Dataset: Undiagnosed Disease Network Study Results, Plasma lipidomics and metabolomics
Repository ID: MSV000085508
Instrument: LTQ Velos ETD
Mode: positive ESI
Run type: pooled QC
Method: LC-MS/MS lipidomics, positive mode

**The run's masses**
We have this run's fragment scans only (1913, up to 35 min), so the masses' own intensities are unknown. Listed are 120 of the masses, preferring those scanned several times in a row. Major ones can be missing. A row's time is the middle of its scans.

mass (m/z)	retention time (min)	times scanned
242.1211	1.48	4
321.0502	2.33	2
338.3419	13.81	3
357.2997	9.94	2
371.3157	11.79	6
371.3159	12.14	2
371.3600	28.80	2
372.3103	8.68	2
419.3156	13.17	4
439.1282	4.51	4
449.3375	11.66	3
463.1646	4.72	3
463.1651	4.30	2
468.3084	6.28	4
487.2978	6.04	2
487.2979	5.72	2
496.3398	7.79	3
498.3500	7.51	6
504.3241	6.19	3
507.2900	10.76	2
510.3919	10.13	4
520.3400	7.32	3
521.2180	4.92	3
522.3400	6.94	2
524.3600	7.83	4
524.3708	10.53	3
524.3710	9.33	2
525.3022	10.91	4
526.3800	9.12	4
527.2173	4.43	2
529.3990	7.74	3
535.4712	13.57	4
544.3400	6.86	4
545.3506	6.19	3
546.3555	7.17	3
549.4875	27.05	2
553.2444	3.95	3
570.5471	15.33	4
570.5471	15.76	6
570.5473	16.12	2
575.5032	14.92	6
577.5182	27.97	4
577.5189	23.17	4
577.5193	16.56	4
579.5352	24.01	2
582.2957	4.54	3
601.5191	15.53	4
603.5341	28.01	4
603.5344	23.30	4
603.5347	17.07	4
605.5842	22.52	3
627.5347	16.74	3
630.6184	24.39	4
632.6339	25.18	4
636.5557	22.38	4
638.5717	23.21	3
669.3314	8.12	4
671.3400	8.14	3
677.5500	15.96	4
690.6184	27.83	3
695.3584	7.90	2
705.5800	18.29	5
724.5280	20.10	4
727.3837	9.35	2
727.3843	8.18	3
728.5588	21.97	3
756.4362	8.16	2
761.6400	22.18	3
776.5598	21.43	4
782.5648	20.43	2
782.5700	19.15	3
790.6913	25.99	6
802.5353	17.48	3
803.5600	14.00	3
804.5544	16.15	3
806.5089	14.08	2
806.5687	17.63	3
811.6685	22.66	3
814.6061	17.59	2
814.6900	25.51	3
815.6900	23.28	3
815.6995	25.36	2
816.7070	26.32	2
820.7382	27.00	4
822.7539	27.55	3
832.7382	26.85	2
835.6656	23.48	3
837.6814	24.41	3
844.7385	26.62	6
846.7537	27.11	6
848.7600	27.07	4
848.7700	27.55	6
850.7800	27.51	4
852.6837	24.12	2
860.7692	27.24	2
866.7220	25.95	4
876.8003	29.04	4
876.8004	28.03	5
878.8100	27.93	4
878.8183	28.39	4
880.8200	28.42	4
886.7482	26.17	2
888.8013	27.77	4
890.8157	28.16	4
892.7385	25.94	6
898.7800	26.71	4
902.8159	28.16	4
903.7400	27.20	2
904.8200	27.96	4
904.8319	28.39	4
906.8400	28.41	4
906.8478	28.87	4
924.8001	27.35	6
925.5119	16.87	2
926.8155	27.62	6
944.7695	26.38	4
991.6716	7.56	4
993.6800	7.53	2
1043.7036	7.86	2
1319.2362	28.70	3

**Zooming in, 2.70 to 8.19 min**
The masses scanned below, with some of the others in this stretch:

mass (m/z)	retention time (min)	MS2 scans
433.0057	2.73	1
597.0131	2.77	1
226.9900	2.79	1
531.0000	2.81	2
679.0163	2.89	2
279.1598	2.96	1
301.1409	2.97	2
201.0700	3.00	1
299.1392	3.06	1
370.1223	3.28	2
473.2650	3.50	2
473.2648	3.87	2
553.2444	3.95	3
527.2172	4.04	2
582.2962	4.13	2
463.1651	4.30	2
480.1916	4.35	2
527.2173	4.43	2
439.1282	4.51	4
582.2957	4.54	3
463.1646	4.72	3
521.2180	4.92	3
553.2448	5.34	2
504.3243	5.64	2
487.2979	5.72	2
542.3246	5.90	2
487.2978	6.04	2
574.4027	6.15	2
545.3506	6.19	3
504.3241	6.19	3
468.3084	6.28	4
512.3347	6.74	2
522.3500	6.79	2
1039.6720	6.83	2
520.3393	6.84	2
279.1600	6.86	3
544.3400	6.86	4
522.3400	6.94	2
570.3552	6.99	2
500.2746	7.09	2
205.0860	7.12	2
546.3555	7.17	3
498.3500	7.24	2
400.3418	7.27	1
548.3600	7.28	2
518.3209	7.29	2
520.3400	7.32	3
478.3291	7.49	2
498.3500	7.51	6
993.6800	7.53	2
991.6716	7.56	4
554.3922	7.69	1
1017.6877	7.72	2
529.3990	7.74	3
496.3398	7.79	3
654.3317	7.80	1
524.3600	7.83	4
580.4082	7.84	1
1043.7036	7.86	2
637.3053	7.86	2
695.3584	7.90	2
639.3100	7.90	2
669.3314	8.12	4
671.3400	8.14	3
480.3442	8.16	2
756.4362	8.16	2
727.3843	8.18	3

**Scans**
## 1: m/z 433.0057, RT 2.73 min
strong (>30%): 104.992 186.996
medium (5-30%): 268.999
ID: Probably not a sample metabolite as such: salt cluster ion, C10H15O10Na6+. (p = 0.87)

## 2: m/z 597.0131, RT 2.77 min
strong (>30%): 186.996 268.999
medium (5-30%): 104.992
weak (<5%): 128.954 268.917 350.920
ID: Probably not a sample metabolite as such: salt cluster ion, C14H21O14Na8+. (p = 0.94)

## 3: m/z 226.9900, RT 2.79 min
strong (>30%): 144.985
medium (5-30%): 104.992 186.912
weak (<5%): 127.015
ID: Likely inorganic or metal-containing ion. (p = 0.80)

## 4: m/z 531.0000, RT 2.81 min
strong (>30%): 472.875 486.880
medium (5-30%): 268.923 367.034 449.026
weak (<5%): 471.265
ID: Likely inorganic or metal-containing ion. A better scan would help confirm this. (p = 0.78)

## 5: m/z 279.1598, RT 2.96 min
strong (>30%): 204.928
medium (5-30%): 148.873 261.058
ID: Tentative composition C16H23O4+. A better scan would help confirm this. Much of the strong signal is not assigned to this ion.

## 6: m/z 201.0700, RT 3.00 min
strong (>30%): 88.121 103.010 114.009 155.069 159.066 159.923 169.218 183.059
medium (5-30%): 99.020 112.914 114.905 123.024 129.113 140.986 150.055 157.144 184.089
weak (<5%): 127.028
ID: Mass differences fit H2O to 183.059, C6H6 to 123.024.

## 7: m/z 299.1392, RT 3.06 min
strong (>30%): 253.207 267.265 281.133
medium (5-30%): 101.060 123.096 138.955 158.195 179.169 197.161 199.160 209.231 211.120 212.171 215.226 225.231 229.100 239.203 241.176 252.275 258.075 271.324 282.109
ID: Tentative composition C17H19N2O3+. Much of the strong signal is not assigned to this ion.

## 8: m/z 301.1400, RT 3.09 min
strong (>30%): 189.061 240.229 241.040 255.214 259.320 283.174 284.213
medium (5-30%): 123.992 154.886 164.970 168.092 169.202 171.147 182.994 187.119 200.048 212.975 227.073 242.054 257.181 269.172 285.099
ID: Tentative composition C16H22NaO4+. A better scan would help confirm this. Much of the strong signal is not assigned to this ion.

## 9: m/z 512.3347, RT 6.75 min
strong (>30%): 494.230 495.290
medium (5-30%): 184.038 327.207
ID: The ion is C24H51NO8P+. A better scan would help confirm this. Much of the strong signal is not assigned to this ion.

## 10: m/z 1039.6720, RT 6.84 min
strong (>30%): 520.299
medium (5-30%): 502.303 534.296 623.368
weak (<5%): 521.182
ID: Tentative composition C52H101N2O14P2+. A better scan would help confirm this. Much of the strong signal is not assigned to this ion.

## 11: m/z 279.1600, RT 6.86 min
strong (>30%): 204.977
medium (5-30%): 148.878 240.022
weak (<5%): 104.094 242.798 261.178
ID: Tentative composition C16H23O4+. A better scan would help confirm this. Much of the strong signal is not assigned to this ion.

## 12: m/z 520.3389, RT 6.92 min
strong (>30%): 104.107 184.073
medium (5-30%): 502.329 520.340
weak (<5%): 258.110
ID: Level 3: LPC 18:2 | C26H50NO7P | [M+H]+.
Annotated peaks:
m/z 104.107 C5H14NO+
m/z 184.073 C5H15NO4P+
m/z 502.329 C26H49NO6P+ (H2O lost)
m/z 520.340 C26H51NO7P+ (precursor)

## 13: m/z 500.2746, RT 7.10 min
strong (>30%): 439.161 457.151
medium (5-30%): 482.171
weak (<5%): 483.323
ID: The ion is C23H44NNaO7P+. A better scan would help confirm this. Much of the strong signal is not assigned to this ion.

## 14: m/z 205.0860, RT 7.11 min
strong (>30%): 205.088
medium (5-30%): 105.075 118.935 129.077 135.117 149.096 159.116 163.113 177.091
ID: Tentative composition C12H13O3+.

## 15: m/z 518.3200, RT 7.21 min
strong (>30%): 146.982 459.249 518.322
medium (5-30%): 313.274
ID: A weak lead: LPC 16:0, C24H50NO7P, [M+Na]+. (p = 0.64).
Annotated peaks:
m/z 146.982 C2H5NaO4P+
m/z 313.274 C19H37O3+
m/z 459.249 C21H41NaO7P+ (C3H9N lost)
m/z 518.322 C24H50NNaO7P+ (precursor)

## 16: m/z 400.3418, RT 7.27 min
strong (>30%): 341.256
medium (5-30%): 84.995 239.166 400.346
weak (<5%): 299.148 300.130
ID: The ion is C23H46NO4+.

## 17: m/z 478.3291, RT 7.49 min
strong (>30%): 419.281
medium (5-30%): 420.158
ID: A weak lead: LPC O-16:2, C24H48NO6P, [M+H]+. A better scan would help confirm this. (p = 0.68)

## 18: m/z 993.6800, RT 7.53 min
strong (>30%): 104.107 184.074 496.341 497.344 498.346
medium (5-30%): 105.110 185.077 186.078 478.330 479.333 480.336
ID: Tentative composition C48H101N2O14P2+. The selected precursor is its M+2 isotope peak. (p = 0.78)

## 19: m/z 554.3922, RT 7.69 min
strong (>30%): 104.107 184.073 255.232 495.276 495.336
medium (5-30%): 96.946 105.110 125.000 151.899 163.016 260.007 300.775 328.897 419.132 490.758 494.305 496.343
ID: Tentative composition C26H57N3O7P+. A better scan would help confirm this.

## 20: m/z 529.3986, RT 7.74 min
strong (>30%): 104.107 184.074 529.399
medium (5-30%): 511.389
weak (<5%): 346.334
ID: Mass differences fit H2O to 511.389. Formula candidates: C32H53N2O4+ 0.71. If right, neutral C32H52N2O4, [M+H]+. If C32H53N2O4+: peaks explained: 511.389 C32H51N2O3+, 104.107 C5H14NO+.

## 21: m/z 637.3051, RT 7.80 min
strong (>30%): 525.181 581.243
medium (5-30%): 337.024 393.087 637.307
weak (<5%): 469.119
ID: Tentative composition C33H51O8P2+. Another ion of the same compound would help confirm this. (p = 0.68).
Annotated peaks:
m/z 337.024 C11H15O8P2+
m/z 393.087 C15H23O8P2+
m/z 469.119 C21H27O8P2+
m/z 525.181 C25H35O8P2+
m/z 581.243 C29H43O8P2+ (C4H8 lost)
m/z 637.307 C33H51O8P2+ (precursor)

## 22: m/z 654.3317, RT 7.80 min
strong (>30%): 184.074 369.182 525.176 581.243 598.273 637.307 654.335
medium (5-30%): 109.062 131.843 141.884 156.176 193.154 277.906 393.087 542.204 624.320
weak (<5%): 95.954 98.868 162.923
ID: Tentative composition C33H54NO8P2+. A better scan would help confirm this. (p = 0.78).
Annotated peaks:
m/z 184.074 C5H15NO4P+
m/z 369.182 C19H30O5P+
m/z 393.087 C15H23O8P2+
m/z 581.243 C29H43O8P2+ (C4H11N lost)
m/z 624.320 C32H52NO7P2+ (CH2O lost)
m/z 637.307 C33H51O8P2+ (NH3 lost)
m/z 654.335 C33H54NO8P2+ (precursor)

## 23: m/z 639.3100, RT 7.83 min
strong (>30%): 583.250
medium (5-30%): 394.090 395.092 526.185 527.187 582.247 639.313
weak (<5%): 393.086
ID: No confident match or formula.

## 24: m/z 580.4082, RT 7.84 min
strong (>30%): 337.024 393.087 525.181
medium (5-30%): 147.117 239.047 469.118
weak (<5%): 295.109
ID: Tentative composition C28H59N3O7P+. A better scan would help confirm this. Much of the strong signal is not assigned to this ion.

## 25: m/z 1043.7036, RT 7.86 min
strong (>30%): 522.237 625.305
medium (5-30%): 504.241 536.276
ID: The ion is C52H105N2O14P2+. A better scan would help confirm this. Much of the strong signal is not assigned to this ion.

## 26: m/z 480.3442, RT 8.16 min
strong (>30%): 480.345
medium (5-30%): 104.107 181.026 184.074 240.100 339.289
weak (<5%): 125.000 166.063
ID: C24H51NO6P+; most likely C24H50NO6P as [M+H]+. No structure assigned. (p = 0.95). Likely class: Glycerophospholipids.
Annotated peaks:
m/z 104.107 C5H14NO+
m/z 125.000 C2H6O4P+
m/z 166.063 C5H13NO3P+
m/z 181.026 C5H10O5P+
m/z 184.074 C5H15NO4P+
m/z 240.100 C8H19NO5P+
m/z 339.289 C21H39O3+
m/z 480.345 C24H51NO6P+ (precursor)

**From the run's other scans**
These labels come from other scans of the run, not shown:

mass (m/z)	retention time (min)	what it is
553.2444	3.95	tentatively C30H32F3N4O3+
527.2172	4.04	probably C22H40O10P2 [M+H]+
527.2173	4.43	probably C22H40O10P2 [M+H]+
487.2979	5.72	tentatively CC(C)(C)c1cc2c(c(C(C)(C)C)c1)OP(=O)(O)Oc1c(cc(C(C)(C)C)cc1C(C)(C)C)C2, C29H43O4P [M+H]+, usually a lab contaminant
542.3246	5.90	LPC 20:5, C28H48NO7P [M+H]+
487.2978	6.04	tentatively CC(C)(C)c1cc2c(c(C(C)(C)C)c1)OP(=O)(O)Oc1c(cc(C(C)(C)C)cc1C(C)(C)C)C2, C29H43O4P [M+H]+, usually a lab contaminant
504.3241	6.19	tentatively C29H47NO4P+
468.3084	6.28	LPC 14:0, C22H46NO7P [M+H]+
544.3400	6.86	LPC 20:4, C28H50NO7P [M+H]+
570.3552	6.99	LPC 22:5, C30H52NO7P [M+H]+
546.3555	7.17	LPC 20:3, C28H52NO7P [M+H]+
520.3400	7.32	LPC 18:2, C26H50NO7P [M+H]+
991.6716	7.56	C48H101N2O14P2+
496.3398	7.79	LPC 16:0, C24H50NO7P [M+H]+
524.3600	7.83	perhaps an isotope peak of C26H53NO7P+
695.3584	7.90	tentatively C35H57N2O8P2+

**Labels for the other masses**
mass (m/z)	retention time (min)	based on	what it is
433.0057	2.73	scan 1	probably a salt cluster ion
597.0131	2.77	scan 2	probably a salt cluster ion
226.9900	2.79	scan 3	probably an inorganic or metal-containing ion
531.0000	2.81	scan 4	probably an inorganic or metal-containing ion
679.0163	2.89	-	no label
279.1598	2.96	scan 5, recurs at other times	tentatively C16H23O4+ (the spectrum may be mixed) (perhaps background, or a peak's tail)
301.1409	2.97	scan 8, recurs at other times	tentatively C16H22NaO4+ (the spectrum may be mixed) (perhaps background, or a peak's tail)
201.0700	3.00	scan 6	no label
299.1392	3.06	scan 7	tentatively C17H19N2O3+ (the spectrum may be mixed)
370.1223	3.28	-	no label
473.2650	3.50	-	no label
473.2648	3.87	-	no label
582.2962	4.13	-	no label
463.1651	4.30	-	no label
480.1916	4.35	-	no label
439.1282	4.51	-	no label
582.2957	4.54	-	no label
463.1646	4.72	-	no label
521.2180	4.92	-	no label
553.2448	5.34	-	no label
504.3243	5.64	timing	probably [M+NH4]+ of the molecule that gives 487.2979 (C29H43O4P), usually a lab contaminant
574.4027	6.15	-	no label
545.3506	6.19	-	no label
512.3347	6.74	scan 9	probably C24H51NO8P+ (the spectrum may be mixed)
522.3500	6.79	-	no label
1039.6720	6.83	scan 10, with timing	probably [2M+H]+ of the molecule that gives 520.3393 (LPC 18:2)
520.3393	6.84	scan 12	LPC 18:2, C26H50NO7P [M+H]+
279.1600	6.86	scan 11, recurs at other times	tentatively C16H23O4+ (the spectrum may be mixed) (perhaps background, or a peak's tail)
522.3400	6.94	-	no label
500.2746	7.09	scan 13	probably C23H44NNaO7P+ (the spectrum may be mixed)
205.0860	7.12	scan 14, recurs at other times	tentatively C12H13O3+ (perhaps background, or a peak's tail)
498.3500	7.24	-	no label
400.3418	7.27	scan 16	probably C23H46NO4+
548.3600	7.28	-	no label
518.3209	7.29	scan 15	tentatively LPC 16:0, C24H50NO7P [M+Na]+
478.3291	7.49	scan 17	tentatively LPC O-16:2, C24H48NO6P [M+H]+
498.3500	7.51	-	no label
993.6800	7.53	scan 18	perhaps an isotope peak of C48H101N2O14P2+
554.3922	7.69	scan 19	tentatively C26H57N3O7P+
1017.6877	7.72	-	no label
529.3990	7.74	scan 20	no label
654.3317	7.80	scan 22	tentatively C33H54NO8P2+
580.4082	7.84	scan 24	tentatively C28H59N3O7P+ (the spectrum may be mixed)
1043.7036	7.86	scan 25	probably C52H105N2O14P2+ (the spectrum may be mixed)
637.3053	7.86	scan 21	tentatively C33H51O8P2+
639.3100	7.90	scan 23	no label
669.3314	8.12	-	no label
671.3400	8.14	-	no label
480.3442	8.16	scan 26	probably C24H50NO6P [M+H]+
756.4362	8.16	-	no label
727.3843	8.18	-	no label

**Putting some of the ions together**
- At 5.72 min, 2 masses probably come from one molecule, tentatively CC(C)(C)c1cc2c(c(C(C)(C)C)c1)OP(=O)(O)Oc1c(cc(C(C)(C)C)cc1C(C)(C)C)C2 (C29H43O4P), usually a lab contaminant: 487.2979 [M+H]+ and 504.3243 [M+NH4]+.
- At 6.84 min, 2 masses probably come from one molecule, LPC 18:2 (C26H50NO7P): 520.3393 [M+H]+ and 1039.6720 [2M+H]+.